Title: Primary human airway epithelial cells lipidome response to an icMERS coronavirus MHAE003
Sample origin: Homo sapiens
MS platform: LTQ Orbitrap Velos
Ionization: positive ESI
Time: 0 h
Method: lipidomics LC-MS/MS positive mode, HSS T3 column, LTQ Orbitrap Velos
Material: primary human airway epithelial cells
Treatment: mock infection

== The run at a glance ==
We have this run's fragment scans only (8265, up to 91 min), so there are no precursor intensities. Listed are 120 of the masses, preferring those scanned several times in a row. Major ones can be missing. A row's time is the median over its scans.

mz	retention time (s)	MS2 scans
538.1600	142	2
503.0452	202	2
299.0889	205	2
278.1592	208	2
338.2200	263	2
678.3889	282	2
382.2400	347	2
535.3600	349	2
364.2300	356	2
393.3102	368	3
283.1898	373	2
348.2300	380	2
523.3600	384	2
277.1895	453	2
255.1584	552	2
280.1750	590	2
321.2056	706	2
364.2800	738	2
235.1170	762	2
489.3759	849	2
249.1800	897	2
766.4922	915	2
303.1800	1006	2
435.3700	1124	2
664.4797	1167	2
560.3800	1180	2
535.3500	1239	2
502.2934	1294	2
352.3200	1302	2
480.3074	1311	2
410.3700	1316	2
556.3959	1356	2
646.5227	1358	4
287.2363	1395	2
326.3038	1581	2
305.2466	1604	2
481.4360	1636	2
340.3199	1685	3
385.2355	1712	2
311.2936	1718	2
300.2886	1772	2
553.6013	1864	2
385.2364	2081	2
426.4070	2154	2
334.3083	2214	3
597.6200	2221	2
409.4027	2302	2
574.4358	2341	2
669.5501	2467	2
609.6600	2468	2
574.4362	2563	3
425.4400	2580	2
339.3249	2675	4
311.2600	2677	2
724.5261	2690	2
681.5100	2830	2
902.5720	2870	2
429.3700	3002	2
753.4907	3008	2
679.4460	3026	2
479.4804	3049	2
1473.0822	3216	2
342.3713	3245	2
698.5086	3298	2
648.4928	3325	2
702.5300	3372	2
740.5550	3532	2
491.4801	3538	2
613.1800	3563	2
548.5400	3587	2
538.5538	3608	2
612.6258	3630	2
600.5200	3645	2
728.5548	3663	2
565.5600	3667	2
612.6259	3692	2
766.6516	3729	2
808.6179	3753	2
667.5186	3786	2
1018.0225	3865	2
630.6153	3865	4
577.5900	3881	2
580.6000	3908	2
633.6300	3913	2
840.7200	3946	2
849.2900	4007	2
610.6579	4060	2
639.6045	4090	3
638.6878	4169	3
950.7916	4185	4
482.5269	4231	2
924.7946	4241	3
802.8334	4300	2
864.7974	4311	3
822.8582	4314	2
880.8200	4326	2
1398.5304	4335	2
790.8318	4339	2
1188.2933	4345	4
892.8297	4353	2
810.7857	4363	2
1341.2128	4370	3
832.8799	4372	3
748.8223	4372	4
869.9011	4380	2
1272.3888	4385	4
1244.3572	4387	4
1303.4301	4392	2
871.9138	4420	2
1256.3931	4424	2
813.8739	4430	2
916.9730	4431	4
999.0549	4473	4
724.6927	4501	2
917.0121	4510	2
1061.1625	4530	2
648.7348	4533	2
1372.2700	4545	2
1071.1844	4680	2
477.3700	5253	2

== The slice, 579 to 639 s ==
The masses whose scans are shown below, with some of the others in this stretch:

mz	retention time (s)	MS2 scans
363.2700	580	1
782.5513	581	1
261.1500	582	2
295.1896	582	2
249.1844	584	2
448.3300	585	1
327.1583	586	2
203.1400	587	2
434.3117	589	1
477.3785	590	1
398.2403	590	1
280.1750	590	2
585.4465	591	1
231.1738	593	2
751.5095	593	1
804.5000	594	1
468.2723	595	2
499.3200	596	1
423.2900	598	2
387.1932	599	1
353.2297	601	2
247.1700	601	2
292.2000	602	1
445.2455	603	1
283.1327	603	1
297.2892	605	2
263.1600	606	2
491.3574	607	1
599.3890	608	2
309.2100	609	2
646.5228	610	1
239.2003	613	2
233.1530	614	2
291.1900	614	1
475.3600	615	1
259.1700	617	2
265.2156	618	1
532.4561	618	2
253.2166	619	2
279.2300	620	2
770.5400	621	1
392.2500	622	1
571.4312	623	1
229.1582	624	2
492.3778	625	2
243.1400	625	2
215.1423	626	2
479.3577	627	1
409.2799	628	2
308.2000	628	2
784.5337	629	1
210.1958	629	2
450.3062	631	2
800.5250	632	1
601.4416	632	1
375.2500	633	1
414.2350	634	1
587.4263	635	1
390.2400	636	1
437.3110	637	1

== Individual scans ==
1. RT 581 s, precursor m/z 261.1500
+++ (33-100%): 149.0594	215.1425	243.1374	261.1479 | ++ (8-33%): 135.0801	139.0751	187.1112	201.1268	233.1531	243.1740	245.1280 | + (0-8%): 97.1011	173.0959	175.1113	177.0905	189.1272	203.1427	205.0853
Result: Likely calcium adduct ion: CaC13H23N3+. (p = 0.59)

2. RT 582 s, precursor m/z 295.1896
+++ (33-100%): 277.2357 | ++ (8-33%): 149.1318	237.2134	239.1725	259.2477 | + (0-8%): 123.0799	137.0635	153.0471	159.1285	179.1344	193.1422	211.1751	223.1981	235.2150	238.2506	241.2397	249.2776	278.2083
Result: Tentative composition C17H27O4+. A better scan would help confirm this. Much of the strong signal is not assigned to this ion.

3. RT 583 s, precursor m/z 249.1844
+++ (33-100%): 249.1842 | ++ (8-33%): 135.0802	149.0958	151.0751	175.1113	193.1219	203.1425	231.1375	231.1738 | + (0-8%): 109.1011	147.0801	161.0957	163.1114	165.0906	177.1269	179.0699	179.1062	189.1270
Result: Likely formula C16H24O2 ([M+H]+, ion C16H25O2+). (p = 0.98).
Peak formulas, by exact mass: m/z 249.1842 precursor; m/z 231.1738 C16H23O+ loss of H2O; m/z 203.1425 C14H19O+ loss of C2H6O; m/z 193.1219 C12H17O2+ loss of C4H8; m/z 189.1270 C13H17O+ loss of C3H8O; m/z 179.1062 C11H15O2+ loss of C5H10; m/z 177.1269 C12H17O+ loss of C4H8O; m/z 175.1113 C12H15O+ loss of C4H10O; m/z 165.0906 C10H13O2+ loss of C6H12; m/z 163.1114 C11H15O+ loss of C5H10O; m/z 161.0957 C11H13O+ loss of C5H12O; m/z 151.0751 C9H11O2+ loss of C7H14; m/z 149.0958 C10H13O+; m/z 147.0801 C10H11O+; m/z 135.0802 C9H11O+; m/z 109.1011 C8H13+

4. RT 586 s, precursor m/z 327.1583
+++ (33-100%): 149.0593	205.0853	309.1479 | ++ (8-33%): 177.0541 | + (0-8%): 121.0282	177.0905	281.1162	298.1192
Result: Composition C20H23O4+; not identified further. (p = 1.00). Likely class: Organooxygen compounds.
Peak formulas, by exact mass: m/z 309.1479 C20H21O3+ loss of H2O; m/z 205.0853 C12H13O3+; m/z 177.0541 C10H9O3+; m/z 149.0593 C9H9O2+

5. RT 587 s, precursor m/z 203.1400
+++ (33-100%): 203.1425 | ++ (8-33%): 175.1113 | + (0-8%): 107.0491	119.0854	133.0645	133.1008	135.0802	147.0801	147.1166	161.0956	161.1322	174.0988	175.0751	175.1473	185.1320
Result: Likely formula C14H18O ([M+H]+, ion C14H19O+). (p = 0.79).
Peak formulas, by exact mass: m/z 203.1425 precursor; m/z 185.1320 C14H17+ loss of H2O; m/z 175.1473 C13H19+ loss of CO; m/z 175.1113 C12H15O+ loss of C2H4; m/z 161.1322 C12H17+ loss of C2H2O; m/z 161.0956 C11H13O+ loss of C3H6; m/z 147.1166 C11H15+ loss of C3H4O; m/z 147.0801 C10H11O+ loss of C4H8; m/z 135.0802 C9H11O+ loss of C5H8; m/z 133.1008 C10H13+ loss of C4H6O; m/z 133.0645 C9H9O+ loss of C5H10; m/z 119.0854 C9H11+ loss of C5H8O; m/z 107.0491 C7H7O+ loss of C7H12

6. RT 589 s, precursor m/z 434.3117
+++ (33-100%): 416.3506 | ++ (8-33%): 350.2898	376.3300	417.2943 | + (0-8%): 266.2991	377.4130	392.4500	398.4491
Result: Tentative composition C23H40N5O3+. This ion alone may not settle the call. Much of the strong signal is not assigned to this ion.

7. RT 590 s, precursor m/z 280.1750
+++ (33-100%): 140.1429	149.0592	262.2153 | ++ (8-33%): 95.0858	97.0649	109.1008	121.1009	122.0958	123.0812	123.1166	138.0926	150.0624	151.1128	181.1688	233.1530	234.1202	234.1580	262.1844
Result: Small ions: 140.1429 C9H18N+, 123.0812 C8H11O+, 97.0649 C6H9O+, 95.0858 C7H11+. No confident formula. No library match.

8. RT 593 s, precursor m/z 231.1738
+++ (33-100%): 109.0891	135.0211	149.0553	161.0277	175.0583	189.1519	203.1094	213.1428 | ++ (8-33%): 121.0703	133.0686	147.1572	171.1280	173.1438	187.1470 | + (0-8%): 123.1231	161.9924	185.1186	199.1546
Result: Composition C16H23O+; not identified further. A better scan would help confirm this. Much of the strong signal is not assigned to this ion.

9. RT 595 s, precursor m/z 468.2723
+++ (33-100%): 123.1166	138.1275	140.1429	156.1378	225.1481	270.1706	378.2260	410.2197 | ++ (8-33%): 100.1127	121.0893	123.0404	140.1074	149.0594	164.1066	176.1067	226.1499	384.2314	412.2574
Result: Small ions: 140.1429 C9H18N+, 140.1074 C8H14NO+, 138.1275 C9H16N+, 123.1166 C9H15+, 100.1127 C6H14N+. No confident formula. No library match.

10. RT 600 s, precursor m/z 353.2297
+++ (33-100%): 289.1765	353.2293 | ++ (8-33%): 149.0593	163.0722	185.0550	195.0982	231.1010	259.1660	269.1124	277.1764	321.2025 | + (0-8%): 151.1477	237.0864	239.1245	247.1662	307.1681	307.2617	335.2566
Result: Small ions: 151.1477 C11H19+. No confident formula. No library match.

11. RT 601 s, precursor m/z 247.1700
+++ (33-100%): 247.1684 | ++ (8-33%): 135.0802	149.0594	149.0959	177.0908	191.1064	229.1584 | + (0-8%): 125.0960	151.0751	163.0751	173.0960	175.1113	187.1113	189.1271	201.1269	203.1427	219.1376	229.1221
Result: Composition C16H23O2+; not identified further. (p = 1.00).
Peak formulas, by exact mass: m/z 247.1684 precursor; m/z 229.1584 C16H21O+ loss of H2O; m/z 219.1376 C14H19O2+ loss of C2H4; m/z 203.1427 C14H19O+ loss of C2H4O; m/z 201.1269 C14H17O+ loss of C2H6O; m/z 191.1064 C12H15O2+ loss of C4H8; m/z 189.1271 C13H17O+ loss of C3H6O; m/z 187.1113 C13H15O+ loss of C3H8O; m/z 177.0908 C11H13O2+ loss of C5H10; m/z 175.1113 C12H15O+ loss of C4H8O; m/z 173.0960 C12H13O+ loss of C4H10O; m/z 163.0751 C10H11O2+ loss of C6H12; m/z 151.0751 C9H11O2+ loss of C7H12; m/z 149.0959 C10H13O+ loss of C6H10O; m/z 149.0594 C9H9O2+ loss of C7H14; m/z 135.0802 C9H11O+; m/z 125.0960 C8H13O+

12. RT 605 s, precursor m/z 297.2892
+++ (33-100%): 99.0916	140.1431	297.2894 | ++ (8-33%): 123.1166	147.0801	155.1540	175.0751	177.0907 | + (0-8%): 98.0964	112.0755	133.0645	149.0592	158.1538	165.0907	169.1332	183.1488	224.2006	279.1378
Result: Likely formula C18H36N2O ([M+H]+, ion C18H37N2O+). (p = 0.85).
Peak formulas, by exact mass: m/z 297.2894 precursor; m/z 224.2006 C14H26NO+ loss of C4H11N; m/z 155.1540 C9H19N2+; m/z 140.1431 C9H18N+; m/z 123.1166 C9H15+; m/z 99.0916 C5H11N2+; m/z 98.0964 C6H12N+
Candidates for C18H36N2O [M+H]+, with the chance of each: N-(2,2,6,6-tetramethylpiperidin-4-yl)nonanamide, CCCCCCCCC(=O)NC1CC(C)(C)NC(C)(C)C1, p=0.16; CC1(C)CC(OC2CC(C)(C)NC(C)(C)C2)CC(C)(C)N1, p=0.14; CC1(C)CCCC(C)(C)N1N1C(C)(C)CC(O)CC1(C)C, p=0.10; something else, p=0.60

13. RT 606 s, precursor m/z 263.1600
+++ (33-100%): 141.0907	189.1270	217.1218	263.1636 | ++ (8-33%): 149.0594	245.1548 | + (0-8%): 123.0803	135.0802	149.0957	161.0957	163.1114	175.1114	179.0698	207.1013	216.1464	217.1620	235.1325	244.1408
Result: Likely formula C16H22O3 ([M+H]+, ion C16H23O3+). (p = 0.74).
Peak formulas, by exact mass: m/z 263.1636 precursor; m/z 235.1325 C14H19O3+ loss of C2H4; m/z 217.1218 C14H17O2+ loss of C2H6O; m/z 207.1013 C12H15O3+ loss of C4H8; m/z 189.1270 C13H17O+ loss of C3H6O2; m/z 179.0698 C10H11O3+ loss of C6H12; m/z 175.1114 C12H15O+ loss of C4H8O2; m/z 163.1114 C11H15O+; m/z 149.0957 C10H13O+; m/z 149.0594 C9H9O2+; m/z 141.0907 C8H13O2+; m/z 135.0802 C9H11O+; m/z 123.0803 C8H11O+

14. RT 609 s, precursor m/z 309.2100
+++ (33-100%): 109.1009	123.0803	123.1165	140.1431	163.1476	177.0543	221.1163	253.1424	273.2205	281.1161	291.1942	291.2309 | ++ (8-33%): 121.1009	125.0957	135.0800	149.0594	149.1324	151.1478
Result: Small ions: 163.1476 C12H19+, 151.1478 C11H19+, 149.1324 C11H17+, 140.1431 C9H18N+, 123.1165 C9H15+, 121.1009 C9H13+, 109.1009 C8H13+. No confident formula. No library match.

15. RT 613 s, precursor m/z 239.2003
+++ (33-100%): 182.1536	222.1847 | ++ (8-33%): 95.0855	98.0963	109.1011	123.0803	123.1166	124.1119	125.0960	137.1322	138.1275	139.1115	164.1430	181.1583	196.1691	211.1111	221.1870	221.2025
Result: Likely formula C15H26O2 ([M+H]+, ion C15H27O2+).

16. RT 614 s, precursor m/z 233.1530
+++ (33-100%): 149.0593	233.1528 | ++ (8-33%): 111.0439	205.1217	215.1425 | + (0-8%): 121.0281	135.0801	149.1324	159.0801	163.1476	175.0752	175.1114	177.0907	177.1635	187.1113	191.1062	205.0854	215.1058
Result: Composition C15H21O2+; not identified further. (p = 1.00).
Peak formulas, by exact mass: m/z 233.1528 precursor; m/z 215.1425 C15H19O+ loss of H2O; m/z 205.1217 C13H17O2+ loss of C2H4; m/z 191.1062 C12H15O2+ loss of C3H6; m/z 187.1113 C13H15O+ loss of C2H6O; m/z 177.0907 C11H13O2+ loss of C4H8; m/z 149.0593 C9H9O2+ loss of C6H12; m/z 135.0801 C9H11O+ loss of C6H10O; m/z 121.0281 C7H5O2+; m/z 111.0439 C6H7O2+

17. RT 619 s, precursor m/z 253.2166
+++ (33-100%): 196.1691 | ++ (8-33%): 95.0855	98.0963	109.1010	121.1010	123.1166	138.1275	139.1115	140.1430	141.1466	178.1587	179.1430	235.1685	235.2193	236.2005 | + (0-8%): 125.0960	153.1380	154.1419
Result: Small ions: 123.1166 C9H15+, 121.1010 C9H13+, 109.1010 C8H13+, 95.0855 C7H11+. No confident formula. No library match.

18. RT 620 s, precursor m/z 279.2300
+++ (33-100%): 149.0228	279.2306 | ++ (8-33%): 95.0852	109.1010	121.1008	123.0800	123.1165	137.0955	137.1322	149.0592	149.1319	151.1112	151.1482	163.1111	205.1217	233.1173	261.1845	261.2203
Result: Composition C18H31O2+; not identified further. (p = 1.00).
Peak formulas, by exact mass: m/z 279.2306 precursor; m/z 261.2203 C18H29O+ loss of H2O; m/z 163.1111 C11H15O+; m/z 151.1482 C11H19+; m/z 151.1112 C10H15O+; m/z 149.1319 C11H17+; m/z 137.1322 C10H17+; m/z 137.0955 C9H13O+; m/z 123.1165 C9H15+; m/z 123.0800 C8H11O+; m/z 121.1008 C9H13+; m/z 109.1010 C8H13+; m/z 95.0852 C7H11+

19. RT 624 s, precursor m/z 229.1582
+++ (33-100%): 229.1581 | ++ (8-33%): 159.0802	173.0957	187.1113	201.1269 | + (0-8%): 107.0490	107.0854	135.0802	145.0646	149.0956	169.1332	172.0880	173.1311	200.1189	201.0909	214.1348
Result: Composition C16H21O+; not identified further. (p = 0.99).
Peak formulas, by exact mass: m/z 229.1581 precursor; m/z 201.1269 C14H17O+ loss of C2H4; m/z 200.1189 C14H16O+•; m/z 187.1113 C13H15O+ loss of C3H6; m/z 173.0957 C12H13O+ loss of C4H8; m/z 159.0802 C11H11O+ loss of C5H10; m/z 145.0646 C10H9O+ loss of C6H12; m/z 135.0802 C9H11O+ loss of C7H10; m/z 107.0854 C8H11+; m/z 107.0490 C7H7O+

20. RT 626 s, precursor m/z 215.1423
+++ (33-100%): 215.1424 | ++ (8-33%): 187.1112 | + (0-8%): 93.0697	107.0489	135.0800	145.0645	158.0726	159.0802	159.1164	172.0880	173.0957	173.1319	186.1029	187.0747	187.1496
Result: Composition C15H19O+; not identified further. (p = 1.00).
Peak formulas, by exact mass: m/z 215.1424 precursor; m/z 187.1112 C13H15O+ loss of C2H4; m/z 173.1319 C13H17+ loss of C2H2O; m/z 173.0957 C12H13O+ loss of C3H6; m/z 159.1164 C12H15+ loss of C3H4O; m/z 159.0802 C11H11O+ loss of C4H8; m/z 145.0645 C10H9O+ loss of C5H10; m/z 135.0800 C9H11O+ loss of C6H8; m/z 107.0489 C7H7O+; m/z 93.0697 C7H9+

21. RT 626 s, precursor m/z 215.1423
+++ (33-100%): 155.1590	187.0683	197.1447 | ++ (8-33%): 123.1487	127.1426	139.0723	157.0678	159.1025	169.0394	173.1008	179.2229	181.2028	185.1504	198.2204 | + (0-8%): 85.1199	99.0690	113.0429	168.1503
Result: Composition C15H19O+; not identified further. A better scan would help confirm this. Much of the strong signal is not assigned to this ion.

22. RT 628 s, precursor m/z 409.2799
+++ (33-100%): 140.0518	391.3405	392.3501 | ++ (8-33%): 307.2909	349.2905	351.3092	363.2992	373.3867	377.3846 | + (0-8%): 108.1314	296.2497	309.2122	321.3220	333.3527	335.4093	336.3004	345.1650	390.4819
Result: Tentative composition C21H37N4O4+. This ion alone may not settle the call. Much of the strong signal is not assigned to this ion.

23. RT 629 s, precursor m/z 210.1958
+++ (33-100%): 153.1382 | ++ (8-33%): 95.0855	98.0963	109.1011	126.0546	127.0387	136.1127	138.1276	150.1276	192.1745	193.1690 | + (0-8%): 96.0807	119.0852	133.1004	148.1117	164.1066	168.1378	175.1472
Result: Likely formula C12H23N3 ([M+H]+, ion C12H24N3+). (p = 0.75).
Peak formulas, by exact mass: m/z 193.1690 C12H21N2+ loss of NH3; m/z 153.1382 C9H17N2+ loss of C3H7N; m/z 150.1276 C10H16N+ loss of C2H8N2; m/z 138.1276 C9H16N+ loss of C3H8N2; m/z 136.1127 C9H14N+ loss of C3H10N2; m/z 109.1011 C8H13+; m/z 98.0963 C6H12N+; m/z 96.0807 C6H10N+; m/z 95.0855 C7H11+

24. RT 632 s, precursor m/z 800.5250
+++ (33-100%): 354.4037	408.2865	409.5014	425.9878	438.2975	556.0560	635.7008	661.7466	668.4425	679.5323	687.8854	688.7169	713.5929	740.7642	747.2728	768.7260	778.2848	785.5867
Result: Tentative composition C42H70N7O8+. This ion alone may not settle the call. Much of the strong signal is not assigned to this ion.

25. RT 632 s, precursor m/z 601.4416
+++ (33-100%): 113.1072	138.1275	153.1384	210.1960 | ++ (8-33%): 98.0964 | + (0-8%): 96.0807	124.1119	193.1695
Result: Small ions: 153.1384 C9H17N2+, 138.1275 C9H16N+, 113.1072 C6H13N2+, 98.0964 C6H12N+. No confident formula. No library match.

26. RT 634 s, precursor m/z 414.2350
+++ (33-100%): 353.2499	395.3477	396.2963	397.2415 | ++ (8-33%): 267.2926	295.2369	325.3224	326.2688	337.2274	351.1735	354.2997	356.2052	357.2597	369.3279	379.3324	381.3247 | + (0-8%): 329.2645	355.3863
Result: Composition C21H33N3NaO4+; not identified further. This ion alone may not settle the call.

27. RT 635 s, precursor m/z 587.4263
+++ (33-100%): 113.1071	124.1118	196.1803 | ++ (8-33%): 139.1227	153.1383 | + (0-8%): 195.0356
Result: Small ions: 153.1383 C9H17N2+, 139.1227 C8H15N2+, 124.1118 C8H14N+, 113.1071 C6H13N2+. No confident formula. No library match.

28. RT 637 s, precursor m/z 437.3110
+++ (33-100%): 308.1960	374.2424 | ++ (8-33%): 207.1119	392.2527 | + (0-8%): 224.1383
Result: Neutral losses: C2H7N to 392.2527. Ranked ion formulas (unconfirmed): C23H41N4O4+ 0.42. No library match.

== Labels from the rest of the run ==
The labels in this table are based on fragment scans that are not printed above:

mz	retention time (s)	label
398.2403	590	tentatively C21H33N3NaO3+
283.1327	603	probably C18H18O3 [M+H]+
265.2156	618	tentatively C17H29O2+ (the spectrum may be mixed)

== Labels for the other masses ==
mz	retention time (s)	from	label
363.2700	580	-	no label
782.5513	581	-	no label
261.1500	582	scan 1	probably a calcium adduct ion
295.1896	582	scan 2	tentatively C17H27O4+ (the spectrum may be mixed)
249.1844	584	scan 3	probably C16H24O2 [M+H]+
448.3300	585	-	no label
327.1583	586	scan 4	C20H23O4+
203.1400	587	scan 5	probably C14H18O [M+H]+
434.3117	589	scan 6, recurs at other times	tentatively C23H40N5O3+ (the spectrum may be mixed) (perhaps background, or a peak's tail)
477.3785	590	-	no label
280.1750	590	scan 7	no label
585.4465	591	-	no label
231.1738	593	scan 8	probably C16H23O+ (the spectrum may be mixed)
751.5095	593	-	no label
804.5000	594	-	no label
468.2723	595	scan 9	no label
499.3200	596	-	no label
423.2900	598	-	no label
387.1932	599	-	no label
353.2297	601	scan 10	no label
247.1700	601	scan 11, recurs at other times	C16H23O2+ (perhaps background, or a peak's tail)
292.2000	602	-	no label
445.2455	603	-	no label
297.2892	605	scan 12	probably C18H36N2O [M+H]+
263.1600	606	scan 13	probably C16H22O3 [M+H]+
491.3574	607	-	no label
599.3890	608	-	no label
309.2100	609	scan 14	no label
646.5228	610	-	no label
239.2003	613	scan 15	probably C15H26O2 [M+H]+
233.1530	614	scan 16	C15H21O2+
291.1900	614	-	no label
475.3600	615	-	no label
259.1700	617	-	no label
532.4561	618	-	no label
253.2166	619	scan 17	no label
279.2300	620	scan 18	C18H31O2+
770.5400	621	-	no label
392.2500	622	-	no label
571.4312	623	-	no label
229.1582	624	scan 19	C16H21O+
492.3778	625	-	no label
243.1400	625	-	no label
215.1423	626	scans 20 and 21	C15H19O+
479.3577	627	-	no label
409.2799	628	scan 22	tentatively C21H37N4O4+ (the spectrum may be mixed)
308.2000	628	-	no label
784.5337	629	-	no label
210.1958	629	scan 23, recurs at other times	probably C12H23N3 [M+H]+ (perhaps background, or a peak's tail)
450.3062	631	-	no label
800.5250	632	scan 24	tentatively C42H70N7O8+ (the spectrum may be mixed)
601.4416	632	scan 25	no label
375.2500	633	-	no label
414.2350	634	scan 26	probably C21H33N3NaO4+
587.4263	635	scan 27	no label
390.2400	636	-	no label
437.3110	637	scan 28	no label